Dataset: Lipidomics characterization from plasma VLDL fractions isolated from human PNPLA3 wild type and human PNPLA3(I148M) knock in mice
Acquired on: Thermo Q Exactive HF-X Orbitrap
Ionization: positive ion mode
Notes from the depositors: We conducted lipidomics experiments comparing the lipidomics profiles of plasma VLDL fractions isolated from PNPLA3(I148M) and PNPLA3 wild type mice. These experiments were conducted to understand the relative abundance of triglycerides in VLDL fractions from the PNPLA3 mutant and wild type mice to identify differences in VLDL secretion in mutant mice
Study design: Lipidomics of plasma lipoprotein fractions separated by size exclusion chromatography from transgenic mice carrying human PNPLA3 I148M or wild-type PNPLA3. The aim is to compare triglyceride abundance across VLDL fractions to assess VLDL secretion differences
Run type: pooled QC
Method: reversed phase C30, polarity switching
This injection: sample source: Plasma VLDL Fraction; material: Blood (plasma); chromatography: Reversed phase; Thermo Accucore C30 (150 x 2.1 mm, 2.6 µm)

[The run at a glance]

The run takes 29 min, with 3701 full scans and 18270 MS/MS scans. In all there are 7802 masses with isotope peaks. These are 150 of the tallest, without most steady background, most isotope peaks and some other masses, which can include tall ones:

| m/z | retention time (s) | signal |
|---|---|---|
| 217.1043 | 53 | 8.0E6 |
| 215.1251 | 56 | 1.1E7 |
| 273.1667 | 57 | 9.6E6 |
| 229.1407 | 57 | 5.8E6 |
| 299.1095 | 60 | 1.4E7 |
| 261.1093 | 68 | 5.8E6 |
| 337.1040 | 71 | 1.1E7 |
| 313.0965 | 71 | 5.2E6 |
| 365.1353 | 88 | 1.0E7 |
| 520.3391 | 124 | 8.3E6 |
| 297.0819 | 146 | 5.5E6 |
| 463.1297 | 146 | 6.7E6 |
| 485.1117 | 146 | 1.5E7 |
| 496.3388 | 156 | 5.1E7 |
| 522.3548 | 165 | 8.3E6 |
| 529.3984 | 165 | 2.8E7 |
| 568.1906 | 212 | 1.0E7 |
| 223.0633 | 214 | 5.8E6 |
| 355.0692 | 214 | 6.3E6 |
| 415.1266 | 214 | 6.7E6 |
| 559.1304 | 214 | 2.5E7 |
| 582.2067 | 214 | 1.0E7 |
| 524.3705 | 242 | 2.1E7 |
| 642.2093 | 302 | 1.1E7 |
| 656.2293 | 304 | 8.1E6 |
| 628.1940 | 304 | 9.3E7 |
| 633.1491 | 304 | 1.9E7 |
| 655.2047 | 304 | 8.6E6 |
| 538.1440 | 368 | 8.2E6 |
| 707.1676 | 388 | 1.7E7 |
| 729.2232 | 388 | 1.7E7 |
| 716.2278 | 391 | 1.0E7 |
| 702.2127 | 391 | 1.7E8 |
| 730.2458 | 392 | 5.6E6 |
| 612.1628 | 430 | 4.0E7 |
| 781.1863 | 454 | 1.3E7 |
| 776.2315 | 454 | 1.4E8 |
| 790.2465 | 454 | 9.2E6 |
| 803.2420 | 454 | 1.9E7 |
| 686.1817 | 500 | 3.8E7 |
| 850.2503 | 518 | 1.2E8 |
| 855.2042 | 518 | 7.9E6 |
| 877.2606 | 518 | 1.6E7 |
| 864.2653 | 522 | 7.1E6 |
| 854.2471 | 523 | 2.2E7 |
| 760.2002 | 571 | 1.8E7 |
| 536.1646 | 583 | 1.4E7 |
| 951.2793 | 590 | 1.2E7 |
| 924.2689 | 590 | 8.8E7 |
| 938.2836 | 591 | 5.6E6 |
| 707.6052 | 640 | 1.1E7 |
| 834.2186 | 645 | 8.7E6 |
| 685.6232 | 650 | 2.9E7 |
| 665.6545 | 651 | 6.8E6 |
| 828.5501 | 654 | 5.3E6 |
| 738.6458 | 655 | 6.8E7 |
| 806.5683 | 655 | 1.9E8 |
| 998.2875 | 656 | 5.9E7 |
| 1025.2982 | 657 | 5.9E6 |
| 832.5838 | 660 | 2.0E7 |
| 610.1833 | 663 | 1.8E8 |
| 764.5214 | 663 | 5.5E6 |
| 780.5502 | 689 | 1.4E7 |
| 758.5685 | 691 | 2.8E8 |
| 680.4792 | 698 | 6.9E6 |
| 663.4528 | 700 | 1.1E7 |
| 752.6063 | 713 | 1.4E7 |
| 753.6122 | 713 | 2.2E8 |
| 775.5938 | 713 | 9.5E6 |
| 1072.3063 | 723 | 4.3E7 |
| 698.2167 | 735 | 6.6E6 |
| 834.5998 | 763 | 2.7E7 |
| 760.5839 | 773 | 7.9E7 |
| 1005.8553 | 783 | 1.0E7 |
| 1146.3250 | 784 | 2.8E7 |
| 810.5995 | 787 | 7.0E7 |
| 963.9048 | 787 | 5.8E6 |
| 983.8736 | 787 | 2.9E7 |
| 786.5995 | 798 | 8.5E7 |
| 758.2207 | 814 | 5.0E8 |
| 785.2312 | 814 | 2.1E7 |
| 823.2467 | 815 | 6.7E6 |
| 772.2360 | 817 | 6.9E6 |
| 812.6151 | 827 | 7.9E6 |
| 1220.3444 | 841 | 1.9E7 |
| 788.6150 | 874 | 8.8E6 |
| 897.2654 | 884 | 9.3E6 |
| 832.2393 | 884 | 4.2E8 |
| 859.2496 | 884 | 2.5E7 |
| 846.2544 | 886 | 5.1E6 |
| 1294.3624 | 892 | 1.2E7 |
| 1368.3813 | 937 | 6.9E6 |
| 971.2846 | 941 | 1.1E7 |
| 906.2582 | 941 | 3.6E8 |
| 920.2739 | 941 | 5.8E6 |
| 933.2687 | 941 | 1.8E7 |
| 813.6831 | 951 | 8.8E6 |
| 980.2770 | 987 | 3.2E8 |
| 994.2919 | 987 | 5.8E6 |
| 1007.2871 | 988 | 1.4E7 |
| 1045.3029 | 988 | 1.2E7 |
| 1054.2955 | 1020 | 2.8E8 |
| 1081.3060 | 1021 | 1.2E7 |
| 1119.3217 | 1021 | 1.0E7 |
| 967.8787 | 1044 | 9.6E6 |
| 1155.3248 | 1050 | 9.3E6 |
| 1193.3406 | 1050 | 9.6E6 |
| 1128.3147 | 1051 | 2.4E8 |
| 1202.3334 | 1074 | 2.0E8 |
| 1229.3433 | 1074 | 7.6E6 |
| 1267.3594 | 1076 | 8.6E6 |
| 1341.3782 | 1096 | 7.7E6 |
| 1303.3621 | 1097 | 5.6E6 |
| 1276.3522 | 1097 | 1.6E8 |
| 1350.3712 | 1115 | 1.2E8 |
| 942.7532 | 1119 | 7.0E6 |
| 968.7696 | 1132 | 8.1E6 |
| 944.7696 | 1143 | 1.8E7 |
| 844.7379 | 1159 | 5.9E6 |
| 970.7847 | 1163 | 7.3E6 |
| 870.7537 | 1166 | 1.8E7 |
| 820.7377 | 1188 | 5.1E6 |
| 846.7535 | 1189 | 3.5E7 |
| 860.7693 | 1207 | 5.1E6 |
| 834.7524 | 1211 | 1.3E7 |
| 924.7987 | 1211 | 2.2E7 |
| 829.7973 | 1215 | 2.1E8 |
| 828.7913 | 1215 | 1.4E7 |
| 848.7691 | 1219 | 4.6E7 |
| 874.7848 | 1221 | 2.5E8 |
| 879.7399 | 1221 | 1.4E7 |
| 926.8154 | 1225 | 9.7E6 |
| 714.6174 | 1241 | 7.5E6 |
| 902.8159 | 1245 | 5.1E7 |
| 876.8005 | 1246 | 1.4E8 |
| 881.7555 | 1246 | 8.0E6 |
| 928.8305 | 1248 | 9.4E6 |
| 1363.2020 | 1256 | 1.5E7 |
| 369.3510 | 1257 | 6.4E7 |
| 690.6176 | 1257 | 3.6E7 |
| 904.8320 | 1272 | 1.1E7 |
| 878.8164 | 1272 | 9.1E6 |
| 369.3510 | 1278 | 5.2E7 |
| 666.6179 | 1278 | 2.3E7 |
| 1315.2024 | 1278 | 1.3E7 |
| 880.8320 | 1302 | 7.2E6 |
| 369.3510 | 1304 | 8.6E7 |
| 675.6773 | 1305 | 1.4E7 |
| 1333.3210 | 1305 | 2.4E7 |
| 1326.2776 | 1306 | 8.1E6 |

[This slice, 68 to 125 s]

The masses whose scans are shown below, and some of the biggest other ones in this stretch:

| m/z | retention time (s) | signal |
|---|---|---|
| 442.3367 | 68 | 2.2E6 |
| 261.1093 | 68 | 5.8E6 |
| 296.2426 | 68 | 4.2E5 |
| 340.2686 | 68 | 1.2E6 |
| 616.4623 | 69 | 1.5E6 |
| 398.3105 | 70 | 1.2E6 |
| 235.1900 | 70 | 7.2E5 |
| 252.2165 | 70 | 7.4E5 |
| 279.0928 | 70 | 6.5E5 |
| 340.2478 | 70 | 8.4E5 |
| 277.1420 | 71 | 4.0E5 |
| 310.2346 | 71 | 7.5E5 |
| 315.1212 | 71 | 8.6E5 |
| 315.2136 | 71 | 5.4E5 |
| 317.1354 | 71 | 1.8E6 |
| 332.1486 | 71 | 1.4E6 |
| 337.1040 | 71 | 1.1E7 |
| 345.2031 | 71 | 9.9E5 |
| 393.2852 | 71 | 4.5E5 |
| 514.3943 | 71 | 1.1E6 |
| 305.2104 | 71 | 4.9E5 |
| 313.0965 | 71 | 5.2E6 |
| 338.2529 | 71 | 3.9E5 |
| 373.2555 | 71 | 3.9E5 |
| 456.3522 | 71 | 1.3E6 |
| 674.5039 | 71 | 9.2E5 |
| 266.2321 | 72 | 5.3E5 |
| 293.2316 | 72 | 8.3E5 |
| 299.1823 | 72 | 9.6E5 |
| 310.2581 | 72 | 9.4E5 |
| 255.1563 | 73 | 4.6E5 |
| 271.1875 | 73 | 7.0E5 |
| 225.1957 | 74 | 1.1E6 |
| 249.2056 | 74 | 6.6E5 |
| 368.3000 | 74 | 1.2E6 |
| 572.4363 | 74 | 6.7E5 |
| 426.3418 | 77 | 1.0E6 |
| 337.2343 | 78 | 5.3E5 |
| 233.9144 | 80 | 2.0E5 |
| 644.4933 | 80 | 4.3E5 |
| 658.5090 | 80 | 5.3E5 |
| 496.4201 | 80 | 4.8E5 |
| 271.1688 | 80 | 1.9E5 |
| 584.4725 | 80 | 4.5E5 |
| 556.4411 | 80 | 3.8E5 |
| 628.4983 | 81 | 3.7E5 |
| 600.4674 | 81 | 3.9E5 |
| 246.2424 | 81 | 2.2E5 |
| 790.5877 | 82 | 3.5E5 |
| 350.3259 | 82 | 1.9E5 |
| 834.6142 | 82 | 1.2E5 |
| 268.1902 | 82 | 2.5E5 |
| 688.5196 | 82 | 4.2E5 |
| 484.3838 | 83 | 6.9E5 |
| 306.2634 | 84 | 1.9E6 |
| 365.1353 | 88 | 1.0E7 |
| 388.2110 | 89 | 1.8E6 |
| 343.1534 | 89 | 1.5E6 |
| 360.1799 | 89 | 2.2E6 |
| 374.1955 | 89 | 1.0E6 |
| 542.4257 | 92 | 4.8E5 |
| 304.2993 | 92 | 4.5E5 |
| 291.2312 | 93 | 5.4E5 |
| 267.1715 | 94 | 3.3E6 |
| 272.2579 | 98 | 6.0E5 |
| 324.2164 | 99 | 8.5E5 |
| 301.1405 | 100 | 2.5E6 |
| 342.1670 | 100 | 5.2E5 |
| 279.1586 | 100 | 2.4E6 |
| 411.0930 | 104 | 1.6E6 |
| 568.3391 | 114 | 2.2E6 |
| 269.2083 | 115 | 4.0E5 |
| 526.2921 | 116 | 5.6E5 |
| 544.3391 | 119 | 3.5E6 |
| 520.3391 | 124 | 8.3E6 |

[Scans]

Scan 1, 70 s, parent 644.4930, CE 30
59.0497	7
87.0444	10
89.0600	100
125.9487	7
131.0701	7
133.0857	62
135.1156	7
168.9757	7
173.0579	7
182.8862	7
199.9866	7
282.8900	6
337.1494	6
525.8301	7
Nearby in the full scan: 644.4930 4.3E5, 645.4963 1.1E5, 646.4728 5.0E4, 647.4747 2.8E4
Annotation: Tentatively CCCCCCCCCCCCOCCOCCOCCOCCOCCOCCOCCOCCOCCOCCO or a related isomer (C32H66O11, [M+NH4]+). (p = 0.50).
Assigned peaks:
m/z 337.1494 C14H25O9+
m/z 133.0857 C6H13O3+
m/z 131.0701 C6H11O3+
m/z 89.0600 C4H9O2+
m/z 87.0444 C4H7O2+
m/z 59.0497 C3H7O+
Chance of each structure for C32H66O11 [M+NH4]+:
CCCCCCCCCCCCOCCOCCOCCOCCOCCOCCOCCOCCOCCOCCO 35%
CCCCCCCCCCCCC(O)COCCOCCOCCOCCOCCOCCOCCOCCOCCO 4%
CCCCCCCCCCOCC(C)OCC(C)OCCOCCOCCOCCOCCOCCOCCOCCO (in silico) 3%
something else 58%

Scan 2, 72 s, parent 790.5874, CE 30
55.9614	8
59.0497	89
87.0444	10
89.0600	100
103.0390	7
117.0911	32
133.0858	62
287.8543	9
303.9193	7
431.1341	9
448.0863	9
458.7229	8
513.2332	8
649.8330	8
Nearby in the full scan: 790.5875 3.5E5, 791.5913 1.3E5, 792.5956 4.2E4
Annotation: Best ion formula, uncertain: C39H84NO14+. The call may need more than this one scan. (p = 0.74).
Assigned peaks:
m/z 133.0858 C6H13O3+
m/z 117.0911 C6H13O2+
m/z 103.0390 C4H7O3+
m/z 89.0600 C4H9O2+
m/z 87.0444 C4H7O2+
m/z 59.0497 C3H7O+
Chance of each structure for C39H80O14 [M+NH4]+:
CCCCCCCCCCCCCOCCOCCOCCOCCOCCOCCOCCOCCOCCOCCOCCOCCOCCO 17%
CC(C)CCCCCCCCCCOCCOCCOCCOCCOCCOCCOCCOCCOCCOCCOCCOCCOCCO 3%
something else 80%

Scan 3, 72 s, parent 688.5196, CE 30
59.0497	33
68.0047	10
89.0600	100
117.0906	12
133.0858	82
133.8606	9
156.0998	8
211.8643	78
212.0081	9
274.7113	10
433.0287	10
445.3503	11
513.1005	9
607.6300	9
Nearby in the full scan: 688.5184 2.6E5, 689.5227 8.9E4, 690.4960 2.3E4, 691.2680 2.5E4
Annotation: Likely formula C34H70O12 ([M+NH4]+, ion C34H74NO12+). (p = 0.75).
Assigned peaks:
m/z 133.0858 C6H13O3+
m/z 117.0906 C6H13O2+
m/z 89.0600 C4H9O2+
m/z 59.0497 C3H7O+
Chance of each structure for C34H70O12 [M+NH4]+:
CCCCCCCCCCCCOCCOCCOCCOCCOCCOCCOCCOCCOCCOCCOCCO 37%
something else 63%

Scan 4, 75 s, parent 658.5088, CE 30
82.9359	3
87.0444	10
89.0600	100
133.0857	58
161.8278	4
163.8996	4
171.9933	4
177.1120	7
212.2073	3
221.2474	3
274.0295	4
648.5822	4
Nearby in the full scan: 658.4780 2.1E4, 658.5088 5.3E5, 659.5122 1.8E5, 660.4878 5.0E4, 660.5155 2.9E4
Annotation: Likely formula C33H68O11 ([M+NH4]+, ion C33H72NO11+). (p = 0.77). Likely class: Organooxygen compounds.
Assigned peaks:
m/z 177.1120 C8H17O4+
m/z 133.0857 C6H13O3+
m/z 89.0600 C4H9O2+
m/z 87.0444 C4H7O2+
Chance of each structure for C33H68O11 [M+NH4]+:
C13-Alcohol-10-ethoxylate, CCCCCCCCCCCCCOCCOCCOCCOCCOCCOCCOCCOCCOCCOCCO 15%
CCCCCCCCCCCC(C)OCCOCCOCCOCCOCCOCCOCCOCCOCCOCCO 15%
CC(C)CCCCCCCCCCOCCOCCOCCOCCOCCOCCOCCOCCOCCOCCO 5%
something else 65%

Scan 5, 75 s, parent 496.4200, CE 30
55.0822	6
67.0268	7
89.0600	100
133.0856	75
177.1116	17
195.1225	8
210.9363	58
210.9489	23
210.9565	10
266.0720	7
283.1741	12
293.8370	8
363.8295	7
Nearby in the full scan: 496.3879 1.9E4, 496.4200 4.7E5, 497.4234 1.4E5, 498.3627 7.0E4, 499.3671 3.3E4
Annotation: Tentatively 3,6,9,12,15,18-Hexaoxadotriacontan-1-ol, CCCCCCCCCCCCCCOCCOCCOCCOCCOCCOCCO or a related isomer (C26H54O7, [M+NH4]+). (p = 0.51). Likely class: Organooxygen compounds.
Assigned peaks:
m/z 195.1225 C8H19O5+
Chance of each structure for C26H54O7 [M+NH4]+:
3,6,9,12,15,18-Hexaoxadotriacontan-1-ol, CCCCCCCCCCCCCCOCCOCCOCCOCCOCCOCCO 27%
something else 73%

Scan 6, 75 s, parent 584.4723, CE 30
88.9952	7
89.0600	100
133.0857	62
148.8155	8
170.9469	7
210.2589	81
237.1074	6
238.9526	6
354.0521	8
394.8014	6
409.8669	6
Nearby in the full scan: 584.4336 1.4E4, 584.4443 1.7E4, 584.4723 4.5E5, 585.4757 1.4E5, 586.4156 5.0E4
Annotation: Likely formula C30H62O9 ([M+NH4]+, ion C30H66NO9+). (p = 0.71).
Assigned peaks:
m/z 133.0857 C6H13O3+
m/z 89.0600 C4H9O2+
Chance of each structure for C30H62O9 [M+NH4]+:
CCCCCCCCCCCCCCOCCOCCOCCOCCOCCOCCOCCOCCO 39%
CCCCCCCCOCCOCCOCCOCCOCCOCCOCCOCCOCCCCCC 4%
CCCCCCCOCCOCCOCCOCCOCCOCCOCCOCCOCCCCCCC 3%
something else 54%

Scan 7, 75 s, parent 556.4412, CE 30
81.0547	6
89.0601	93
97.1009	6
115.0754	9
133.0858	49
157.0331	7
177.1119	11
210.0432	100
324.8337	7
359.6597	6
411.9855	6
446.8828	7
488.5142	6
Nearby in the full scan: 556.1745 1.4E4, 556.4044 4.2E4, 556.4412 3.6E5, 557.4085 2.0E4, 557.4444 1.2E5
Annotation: Ion formula C28H62NO9+; adduct and structure open. (p = 0.96).
Assigned peaks:
m/z 177.1119 C8H17O4+
m/z 133.0858 C6H13O3+
m/z 115.0754 C6H11O2+
m/z 97.1009 C7H13+
m/z 89.0601 C4H9O2+

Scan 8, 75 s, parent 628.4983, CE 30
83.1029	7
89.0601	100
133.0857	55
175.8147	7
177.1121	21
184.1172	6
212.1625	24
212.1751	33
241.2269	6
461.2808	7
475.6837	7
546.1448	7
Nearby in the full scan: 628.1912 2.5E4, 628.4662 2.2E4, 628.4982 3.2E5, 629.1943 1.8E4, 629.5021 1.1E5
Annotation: Best ion formula, uncertain: C32H70NO10+. The call may need more than this one scan. (p = 0.81).
Assigned peaks:
m/z 177.1121 C8H17O4+
m/z 133.0857 C6H13O3+
m/z 89.0601 C4H9O2+
Chance of each structure for C32H66O10 [M+NH4]+:
CCCCCCCCOCC(C)OCC(C)OCC(C)OCC(C)OCC(C)OCC(C)OCCOCCOCCO (in silico) 15%
something else 85%

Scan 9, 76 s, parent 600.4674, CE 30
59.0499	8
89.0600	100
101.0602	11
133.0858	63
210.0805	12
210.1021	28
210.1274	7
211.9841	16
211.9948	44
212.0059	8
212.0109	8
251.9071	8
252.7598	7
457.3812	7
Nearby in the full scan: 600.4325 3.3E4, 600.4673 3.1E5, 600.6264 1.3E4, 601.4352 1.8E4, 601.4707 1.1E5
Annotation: [M+NH4]+ of C30H62O10: Polidocanol, CCCCCCCCCCCCOCCOCCOCCOCCOCCOCCOCCOCCOCCO, or an isomer much like it. (p = 1.00).
Assigned peaks:
m/z 210.1274 C15H16N+
m/z 133.0858 C6H13O3+
m/z 101.0602 C5H9O2+
m/z 89.0600 C4H9O2+
m/z 59.0499 C3H7O+
Chance of each structure for C30H62O10 [M+NH4]+:
Polidocanol, CCCCCCCCCCCCOCCOCCOCCOCCOCCOCCOCCOCCOCCO 44%
CCCCCCOCCOCCOCCOCCOCCOCCOCCOCCOCCOCCCCCC 7%
CCCCCCCOCCOCCOCCOCCOCCOCCOCCOCCOCCOCCCCC 5%
CCCCCCCCCCCCC(O)COCCOCCOCCOCCOCCOCCOCCOCCO 4%
CCCCCCCCOCCOCCOCCOCCOCCOCCOCCOCCOCCOCCCC 4%
something else 36%

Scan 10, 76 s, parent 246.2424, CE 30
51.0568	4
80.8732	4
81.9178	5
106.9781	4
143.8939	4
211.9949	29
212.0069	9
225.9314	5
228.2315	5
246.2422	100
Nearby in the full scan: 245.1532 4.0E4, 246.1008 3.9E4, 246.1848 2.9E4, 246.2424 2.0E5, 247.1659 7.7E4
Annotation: Best ion formula, uncertain: C14H32NO2+.

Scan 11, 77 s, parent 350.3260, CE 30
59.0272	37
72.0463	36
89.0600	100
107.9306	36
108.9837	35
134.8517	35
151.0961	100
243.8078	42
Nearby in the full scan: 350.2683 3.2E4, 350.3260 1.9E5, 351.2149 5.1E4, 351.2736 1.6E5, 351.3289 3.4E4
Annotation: Tentatively 2-[2-(2-tridecoxyethoxy)ethoxy]ethanol, CCCCCCCCCCCCCOCCOCCOCCO or a related isomer (C19H40O4, [M+NH4]+). Much of the strong signal is not assigned to this ion.

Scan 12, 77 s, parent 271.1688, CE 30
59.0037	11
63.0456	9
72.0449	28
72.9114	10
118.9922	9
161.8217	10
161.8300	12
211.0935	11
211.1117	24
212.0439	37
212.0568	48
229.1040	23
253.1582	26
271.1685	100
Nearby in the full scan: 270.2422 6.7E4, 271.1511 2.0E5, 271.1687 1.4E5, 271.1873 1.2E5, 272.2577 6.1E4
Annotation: Losses from the precursor: H2O to 253.1582. The spectrum may be mixed.

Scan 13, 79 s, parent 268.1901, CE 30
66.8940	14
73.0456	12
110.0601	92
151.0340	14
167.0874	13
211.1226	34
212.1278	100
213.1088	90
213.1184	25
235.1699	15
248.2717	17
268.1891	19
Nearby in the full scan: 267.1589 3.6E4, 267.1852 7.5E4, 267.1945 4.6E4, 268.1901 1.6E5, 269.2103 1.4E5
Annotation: Best ion formula, uncertain: C15H26NO3+.

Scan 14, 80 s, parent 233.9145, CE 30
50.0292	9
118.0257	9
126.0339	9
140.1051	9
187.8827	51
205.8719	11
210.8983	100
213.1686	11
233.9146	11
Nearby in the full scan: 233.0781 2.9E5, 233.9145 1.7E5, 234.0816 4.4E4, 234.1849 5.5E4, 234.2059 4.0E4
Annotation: Likely inorganic or metal-containing ion. A better scan would help confirm this. (p = 0.78)

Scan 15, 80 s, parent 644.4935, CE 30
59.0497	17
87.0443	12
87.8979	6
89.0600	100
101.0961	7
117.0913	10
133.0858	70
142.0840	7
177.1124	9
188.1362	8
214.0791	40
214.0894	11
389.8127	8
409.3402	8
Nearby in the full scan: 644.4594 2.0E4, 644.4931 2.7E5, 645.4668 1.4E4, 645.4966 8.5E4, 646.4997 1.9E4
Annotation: Tentatively CCCCCCCCCCCCOCCOCCOCCOCCOCCOCCOCCOCCOCCOCCO or a related isomer (C32H66O11, [M+NH4]+). (p = 0.50). Likely class: Organooxygen compounds.
Assigned peaks:
m/z 177.1124 C8H17O4+
m/z 133.0858 C6H13O3+
m/z 117.0913 C6H13O2+
m/z 101.0961 C6H13O+
m/z 89.0600 C4H9O2+
m/z 87.0443 C4H7O2+
m/z 59.0497 C3H7O+
Chance of each structure for C32H66O11 [M+NH4]+:
CCCCCCCCCCCCOCCOCCOCCOCCOCCOCCOCCOCCOCCOCCO 35%
CCCCCCCCCCCCC(O)COCCOCCOCCOCCOCCOCCOCCOCCOCCO 4%
CCCCCCCCCCOCC(C)OCC(C)OCCOCCOCCOCCOCCOCCOCCOCCO (in silico) 3%
something else 58%

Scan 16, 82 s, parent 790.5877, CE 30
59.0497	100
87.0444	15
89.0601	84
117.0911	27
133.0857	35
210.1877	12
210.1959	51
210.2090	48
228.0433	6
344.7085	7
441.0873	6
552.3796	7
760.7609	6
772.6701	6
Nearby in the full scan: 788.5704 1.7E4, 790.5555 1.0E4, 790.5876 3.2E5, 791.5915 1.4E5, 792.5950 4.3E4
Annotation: Best ion formula, uncertain: C39H84NO14+. The call may need more than this one scan. (p = 0.76).
Assigned peaks:
m/z 133.0857 C6H13O3+
m/z 117.0911 C6H13O2+
m/z 89.0601 C4H9O2+
m/z 87.0444 C4H7O2+
m/z 59.0497 C3H7O+
Chance of each structure for C39H80O14 [M+NH4]+:
CCCCCCCCCCCCCOCCOCCOCCOCCOCCOCCOCCOCCOCCOCCOCCOCCOCCO 19%
CC(C)CCCCCCCCCCOCCOCCOCCOCCOCCOCCOCCOCCOCCOCCOCCOCCOCCO 3%
something else 78%

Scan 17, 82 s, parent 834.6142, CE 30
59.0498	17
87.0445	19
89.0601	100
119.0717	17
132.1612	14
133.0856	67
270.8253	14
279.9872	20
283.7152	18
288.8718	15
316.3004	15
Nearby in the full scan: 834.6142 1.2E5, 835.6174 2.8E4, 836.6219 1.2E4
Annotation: Likely formula C41H84O15 ([M+NH4]+, ion C41H88NO15+). (p = 0.75).
Assigned peaks:
m/z 316.3004 C22H38N+
m/z 133.0856 C6H13O3+
m/z 89.0601 C4H9O2+
m/z 87.0445 C4H7O2+
m/z 59.0498 C3H7O+
Chance of each structure for C41H84O15 [M+NH4]+:
CCCCCCCCCCCCCOCCOCCOCCOCCOCCOCCOCCOCCOCCOCCOCCOCCOCCOCCO 37%
something else 63%

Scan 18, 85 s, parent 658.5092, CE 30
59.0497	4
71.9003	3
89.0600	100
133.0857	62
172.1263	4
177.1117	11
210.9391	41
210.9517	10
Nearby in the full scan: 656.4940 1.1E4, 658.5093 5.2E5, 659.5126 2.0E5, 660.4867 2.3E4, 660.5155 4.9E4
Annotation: Likely formula C33H68O11 ([M+NH4]+, ion C33H72NO11+). (p = 0.91). Likely class: Organooxygen compounds.
Assigned peaks:
m/z 177.1117 C8H17O4+
m/z 133.0857 C6H13O3+
m/z 89.0600 C4H9O2+

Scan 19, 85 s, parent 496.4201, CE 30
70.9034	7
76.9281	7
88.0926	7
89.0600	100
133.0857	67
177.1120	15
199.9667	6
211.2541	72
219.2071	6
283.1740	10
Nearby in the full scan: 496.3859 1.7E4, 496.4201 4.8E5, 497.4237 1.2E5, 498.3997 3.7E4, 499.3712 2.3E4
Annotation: Best ion formula, uncertain: C26H58NO7+. The call may need more than this one scan. (p = 0.82).
Chance of each structure for C26H54O7 [M+NH4]+:
3,6,9,12,15,18-Hexaoxadotriacontan-1-ol, CCCCCCCCCCCCCCOCCOCCOCCOCCOCCOCCO 27%
something else 73%

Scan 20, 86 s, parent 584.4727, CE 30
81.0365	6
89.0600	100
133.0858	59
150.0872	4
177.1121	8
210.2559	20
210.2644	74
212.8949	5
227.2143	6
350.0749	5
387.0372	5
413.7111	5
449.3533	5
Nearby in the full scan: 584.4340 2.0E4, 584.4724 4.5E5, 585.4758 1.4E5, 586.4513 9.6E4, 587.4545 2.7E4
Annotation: Likely formula C30H62O9 ([M+NH4]+, ion C30H66NO9+). (p = 0.74).
Assigned peaks:
m/z 177.1121 C8H17O4+
m/z 133.0858 C6H13O3+
m/z 89.0600 C4H9O2+
Chance of each structure for C30H62O9 [M+NH4]+:
CCCCCCCCCCCCCCOCCOCCOCCOCCOCCOCCOCCOCCO 38%
CCCCCCCOCCOCCOCCOCCOCCOCCOCCOCCOCCCCCCC 7%
CCCCCCCCOCCOCCOCCOCCOCCOCCOCCOCCOCCCCCC 7%
something else 48%

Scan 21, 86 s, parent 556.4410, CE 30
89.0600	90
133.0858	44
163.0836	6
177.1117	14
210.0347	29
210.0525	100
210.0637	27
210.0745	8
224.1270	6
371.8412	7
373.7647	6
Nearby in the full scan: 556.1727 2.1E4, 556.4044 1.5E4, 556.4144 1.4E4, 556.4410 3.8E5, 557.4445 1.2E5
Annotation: Ion formula C28H62NO9+; adduct and structure open. A better scan would help confirm this.

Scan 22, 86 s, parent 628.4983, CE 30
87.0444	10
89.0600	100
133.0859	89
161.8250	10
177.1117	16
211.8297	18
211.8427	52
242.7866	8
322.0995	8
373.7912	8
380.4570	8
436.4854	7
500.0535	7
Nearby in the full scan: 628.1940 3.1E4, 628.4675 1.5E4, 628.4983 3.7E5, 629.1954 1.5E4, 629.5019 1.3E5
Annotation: Tentatively CCCCCCCCCCCCCCOCCOCCOCCOCCOCCOCCOCCOCCOCCO or a related isomer (C32H66O10, [M+NH4]+). (p = 0.51). Likely class: Organooxygen compounds.
Assigned peaks:
m/z 177.1117 C8H17O4+
m/z 133.0859 C6H13O3+
m/z 89.0600 C4H9O2+
m/z 87.0444 C4H7O2+
Chance of each structure for C32H66O10 [M+NH4]+:
CCCCCCCCCCCCCCOCCOCCOCCOCCOCCOCCOCCOCCOCCO 36%
something else 64%

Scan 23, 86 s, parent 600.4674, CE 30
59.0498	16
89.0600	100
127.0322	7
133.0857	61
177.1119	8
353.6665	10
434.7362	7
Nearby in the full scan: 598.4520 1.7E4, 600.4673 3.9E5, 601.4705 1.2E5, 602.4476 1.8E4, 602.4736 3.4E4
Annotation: [M+NH4]+ of C30H62O10: Polidocanol, CCCCCCCCCCCCOCCOCCOCCOCCOCCOCCOCCOCCOCCO, or an isomer much like it. (p = 0.95).
Assigned peaks:
m/z 177.1119 C8H17O4+
m/z 133.0857 C6H13O3+
m/z 89.0600 C4H9O2+
m/z 59.0498 C3H7O+
Chance of each structure for C30H62O10 [M+NH4]+:
Polidocanol, CCCCCCCCCCCCOCCOCCOCCOCCOCCOCCOCCOCCOCCO 43%
something else 57%

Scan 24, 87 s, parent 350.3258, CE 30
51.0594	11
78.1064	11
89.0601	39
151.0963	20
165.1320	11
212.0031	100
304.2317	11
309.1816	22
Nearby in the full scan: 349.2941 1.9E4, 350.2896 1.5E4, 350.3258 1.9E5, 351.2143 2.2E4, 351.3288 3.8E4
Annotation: Best ion formula, uncertain: C19H44NO4+. Much of the strong signal is not assigned to this ion.

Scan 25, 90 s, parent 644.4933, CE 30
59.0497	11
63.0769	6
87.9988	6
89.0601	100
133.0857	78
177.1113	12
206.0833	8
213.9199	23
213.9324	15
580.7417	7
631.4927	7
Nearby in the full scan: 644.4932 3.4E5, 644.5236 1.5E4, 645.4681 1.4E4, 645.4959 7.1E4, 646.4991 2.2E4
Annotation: Likely formula C32H66O11 ([M+NH4]+, ion C32H70NO11+). A better scan would help confirm this. (p = 0.84).
Assigned peaks:
m/z 177.1113 C8H17O4+
m/z 133.0857 C6H13O3+
m/z 89.0601 C4H9O2+
m/z 59.0497 C3H7O+
Chance of each structure for C32H66O11 [M+NH4]+:
CCCCCCCCCCCCOCCOCCOCCOCCOCCOCCOCCOCCOCCOCCO 30%
CC(C)CC(C)CC(CC(C)C)OCCOCCOCCOCCOCCOCCOCCOCCOCCOCCO 5%
CCCCCCCCCCC(C)OCCOCCOCCOCCOCCOCCOCCOCCOCCOCCO (in silico) 3%
something else 62%

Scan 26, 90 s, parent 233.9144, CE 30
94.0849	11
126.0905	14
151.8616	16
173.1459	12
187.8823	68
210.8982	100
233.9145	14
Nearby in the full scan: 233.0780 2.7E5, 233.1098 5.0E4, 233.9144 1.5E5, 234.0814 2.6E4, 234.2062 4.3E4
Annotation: Likely inorganic or metal-containing ion. (p = 0.80)

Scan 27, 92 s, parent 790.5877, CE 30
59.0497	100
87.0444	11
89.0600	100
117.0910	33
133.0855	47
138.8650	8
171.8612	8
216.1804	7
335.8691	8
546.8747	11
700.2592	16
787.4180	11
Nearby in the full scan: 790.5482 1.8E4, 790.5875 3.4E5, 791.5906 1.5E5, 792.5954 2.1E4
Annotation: Best ion formula, uncertain: C39H84NO14+. The call may need more than this one scan. (p = 0.74).
Assigned peaks:
m/z 133.0855 C6H13O3+
m/z 117.0910 C6H13O2+
m/z 89.0600 C4H9O2+
m/z 87.0444 C4H7O2+
m/z 59.0497 C3H7O+
Chance of each structure for C39H80O14 [M+NH4]+:
CCCCCCCCCCCCCOCCOCCOCCOCCOCCOCCOCCOCCOCCOCCOCCOCCOCCO 17%
CC(C)CCCCCCCCCCOCCOCCOCCOCCOCCOCCOCCOCCOCCOCCOCCOCCOCCO 3%
something else 80%

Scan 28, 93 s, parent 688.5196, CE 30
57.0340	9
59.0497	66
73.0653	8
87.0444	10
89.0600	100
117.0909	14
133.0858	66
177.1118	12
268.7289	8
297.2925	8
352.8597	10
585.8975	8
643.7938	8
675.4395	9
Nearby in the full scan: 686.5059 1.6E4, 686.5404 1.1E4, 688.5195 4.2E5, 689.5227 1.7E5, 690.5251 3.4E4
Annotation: Likely formula C34H70O12 ([M+NH4]+, ion C34H74NO12+). (p = 0.74).
Assigned peaks:
m/z 177.1118 C8H17O4+
m/z 133.0858 C6H13O3+
m/z 117.0909 C6H13O2+
m/z 89.0600 C4H9O2+
m/z 87.0444 C4H7O2+
m/z 73.0653 C4H9O+
m/z 59.0497 C3H7O+
m/z 57.0340 C3H5O+
Chance of each structure for C34H70O12 [M+NH4]+:
CCCCCCCCCCCCOCCOCCOCCOCCOCCOCCOCCOCCOCCOCCOCCO 38%
something else 62%

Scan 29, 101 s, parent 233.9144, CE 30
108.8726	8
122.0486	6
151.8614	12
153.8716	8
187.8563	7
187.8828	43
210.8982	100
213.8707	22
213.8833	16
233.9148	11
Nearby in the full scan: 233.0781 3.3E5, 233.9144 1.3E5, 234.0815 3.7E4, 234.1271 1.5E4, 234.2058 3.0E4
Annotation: Likely inorganic or metal-containing ion. (p = 0.80) The spectrum may be mixed.

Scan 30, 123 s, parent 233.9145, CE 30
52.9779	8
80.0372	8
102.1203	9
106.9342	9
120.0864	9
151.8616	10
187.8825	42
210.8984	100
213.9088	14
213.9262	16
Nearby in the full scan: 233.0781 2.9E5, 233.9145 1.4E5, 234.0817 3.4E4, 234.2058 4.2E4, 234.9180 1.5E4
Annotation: Likely inorganic or metal-containing ion. (p = 0.80)

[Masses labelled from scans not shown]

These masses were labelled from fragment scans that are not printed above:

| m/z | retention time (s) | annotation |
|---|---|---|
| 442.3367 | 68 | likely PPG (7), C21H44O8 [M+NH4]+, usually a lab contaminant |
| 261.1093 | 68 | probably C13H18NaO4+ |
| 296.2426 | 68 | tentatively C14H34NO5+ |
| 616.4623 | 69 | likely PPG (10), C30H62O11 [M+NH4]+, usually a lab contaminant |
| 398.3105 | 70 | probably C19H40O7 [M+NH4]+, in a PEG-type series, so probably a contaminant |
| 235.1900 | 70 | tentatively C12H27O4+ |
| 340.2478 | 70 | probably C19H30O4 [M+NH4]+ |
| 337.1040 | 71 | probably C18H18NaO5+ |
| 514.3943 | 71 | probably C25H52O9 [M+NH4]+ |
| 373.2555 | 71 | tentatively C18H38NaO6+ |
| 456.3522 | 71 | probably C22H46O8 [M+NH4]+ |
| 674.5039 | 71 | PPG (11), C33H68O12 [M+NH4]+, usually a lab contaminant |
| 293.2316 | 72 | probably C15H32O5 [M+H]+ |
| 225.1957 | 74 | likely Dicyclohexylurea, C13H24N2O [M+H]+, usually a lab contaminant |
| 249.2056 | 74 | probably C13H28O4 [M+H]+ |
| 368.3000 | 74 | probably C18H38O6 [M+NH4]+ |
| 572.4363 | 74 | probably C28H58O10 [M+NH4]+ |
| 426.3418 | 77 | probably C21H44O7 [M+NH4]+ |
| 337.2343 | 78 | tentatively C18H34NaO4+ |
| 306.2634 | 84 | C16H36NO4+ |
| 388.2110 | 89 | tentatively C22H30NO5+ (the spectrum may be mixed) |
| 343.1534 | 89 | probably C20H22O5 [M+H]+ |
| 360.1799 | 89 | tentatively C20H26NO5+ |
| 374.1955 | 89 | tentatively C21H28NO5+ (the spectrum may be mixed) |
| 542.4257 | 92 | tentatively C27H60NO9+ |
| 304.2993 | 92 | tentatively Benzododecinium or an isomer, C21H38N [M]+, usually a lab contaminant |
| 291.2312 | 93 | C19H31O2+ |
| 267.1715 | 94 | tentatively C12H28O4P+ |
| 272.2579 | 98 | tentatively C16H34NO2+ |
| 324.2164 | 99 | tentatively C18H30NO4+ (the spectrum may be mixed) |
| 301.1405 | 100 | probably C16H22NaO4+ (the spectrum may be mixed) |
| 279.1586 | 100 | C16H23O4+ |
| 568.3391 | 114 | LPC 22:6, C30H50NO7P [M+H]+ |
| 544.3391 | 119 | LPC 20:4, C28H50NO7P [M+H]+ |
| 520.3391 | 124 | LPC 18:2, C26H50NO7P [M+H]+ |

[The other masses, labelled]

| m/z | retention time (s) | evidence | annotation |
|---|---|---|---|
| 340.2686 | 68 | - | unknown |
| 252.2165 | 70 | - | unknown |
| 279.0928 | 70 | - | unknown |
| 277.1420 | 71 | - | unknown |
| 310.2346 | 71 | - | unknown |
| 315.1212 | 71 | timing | probably [M+H]+ of the molecule that gives 337.1040 (C18H18O5) |
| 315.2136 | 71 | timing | probably [M+Na]+ of the molecule that gives 293.2316 (C15H32O5) |
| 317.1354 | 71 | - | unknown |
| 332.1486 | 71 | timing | probably [M+NH4]+ of the molecule that gives 337.1040 (C18H18O5) |
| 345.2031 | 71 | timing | probably [M+Na]+ of the molecule that gives 340.2478 (C19H30O4) |
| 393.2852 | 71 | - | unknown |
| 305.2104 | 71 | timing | probably [M+H-H2O]+ of the molecule that gives 340.2478 (C19H30O4) |
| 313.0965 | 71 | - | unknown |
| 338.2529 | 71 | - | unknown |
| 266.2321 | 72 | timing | probably [M+NH4]+ of the molecule that gives 249.2056 (C13H28O4) |
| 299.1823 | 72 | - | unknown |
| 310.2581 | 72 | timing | probably [M+NH4]+ of the molecule that gives 293.2316 (C15H32O5) |
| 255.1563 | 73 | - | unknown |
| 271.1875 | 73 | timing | probably [M+Na]+ of the molecule that gives 249.2056 (C13H28O4) |
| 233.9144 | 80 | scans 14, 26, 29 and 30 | probably an inorganic or metal-containing ion |
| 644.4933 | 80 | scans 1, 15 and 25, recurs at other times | tentatively CCCCCCCCCCCCOCCOCCOCCOCCOCCOCCOCCOCCOCCOCCO or an isomer, C32H66O11 [M+NH4]+, usually a lab contaminant (perhaps background, or a peak's tail) |
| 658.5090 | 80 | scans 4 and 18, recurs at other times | probably C33H68O11 [M+NH4]+ (perhaps background, or a peak's tail) |
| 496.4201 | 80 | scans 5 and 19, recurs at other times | tentatively 3,6,9,12,15,18-Hexaoxadotriacontan-1-ol or an isomer, C26H54O7 [M+NH4]+, usually a lab contaminant (perhaps background, or a peak's tail) |
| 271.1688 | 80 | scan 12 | unknown |
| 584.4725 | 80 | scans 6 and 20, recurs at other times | probably C30H62O9 [M+NH4]+ (perhaps background, or a peak's tail) |
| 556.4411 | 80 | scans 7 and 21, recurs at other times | C28H62NO9+ (perhaps background, or a peak's tail) |
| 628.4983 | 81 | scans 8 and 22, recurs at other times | tentatively CCCCCCCCCCCCCCOCCOCCOCCOCCOCCOCCOCCOCCOCCO or an isomer, C32H66O10 [M+NH4]+, usually a lab contaminant (perhaps background, or a peak's tail) |
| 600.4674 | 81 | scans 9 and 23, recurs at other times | Polidocanol or an isomer, C30H62O10 [M+NH4]+, usually a lab contaminant (perhaps background, or a peak's tail) |
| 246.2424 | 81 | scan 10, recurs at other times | tentatively C14H32NO2+ (perhaps background, or a peak's tail) |
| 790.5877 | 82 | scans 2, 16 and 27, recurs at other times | tentatively C39H84NO14+ (perhaps background, or a peak's tail) |
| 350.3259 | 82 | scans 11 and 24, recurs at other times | tentatively 2-[2-(2-tridecoxyethoxy)ethoxy]ethanol or an isomer, C19H40O4 [M+NH4]+ (the spectrum may be mixed), usually a lab contaminant (perhaps background, or a peak's tail) |
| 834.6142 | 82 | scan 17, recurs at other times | probably C41H84O15 [M+NH4]+ (perhaps background, or a peak's tail) |
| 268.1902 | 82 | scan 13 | tentatively C15H26NO3+ |
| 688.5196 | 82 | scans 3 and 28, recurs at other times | probably C34H70O12 [M+NH4]+ (perhaps background, or a peak's tail) |
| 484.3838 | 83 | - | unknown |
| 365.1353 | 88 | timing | probably [M+Na]+ of the molecule that gives 343.1534 (C20H22O5) |
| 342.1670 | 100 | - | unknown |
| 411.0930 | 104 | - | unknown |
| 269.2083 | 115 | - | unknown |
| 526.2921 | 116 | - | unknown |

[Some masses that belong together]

- At 70 s, 3 masses probably come from one molecule, C19H30O4: 340.2478 [M+NH4]+, 345.2031 [M+Na]+ and 305.2104 [M+H-H2O]+.
- At 71 s, 3 masses probably come from one molecule, C18H18O5: 337.1040 [M+Na]+, 315.1212 [M+H]+ and 332.1486 [M+NH4]+.
- At 72 s, 3 masses probably come from one molecule, C15H32O5: 293.2316 [M+H]+, 315.2136 [M+Na]+ and 310.2581 [M+NH4]+.
- At 74 s, 3 masses probably come from one molecule, C13H28O4: 249.2056 [M+H]+, 271.1875 [M+Na]+ and 266.2321 [M+NH4]+.
- At 89 s, 2 masses probably come from one molecule, C20H22O5: 343.1534 [M+H]+ and 365.1353 [M+Na]+.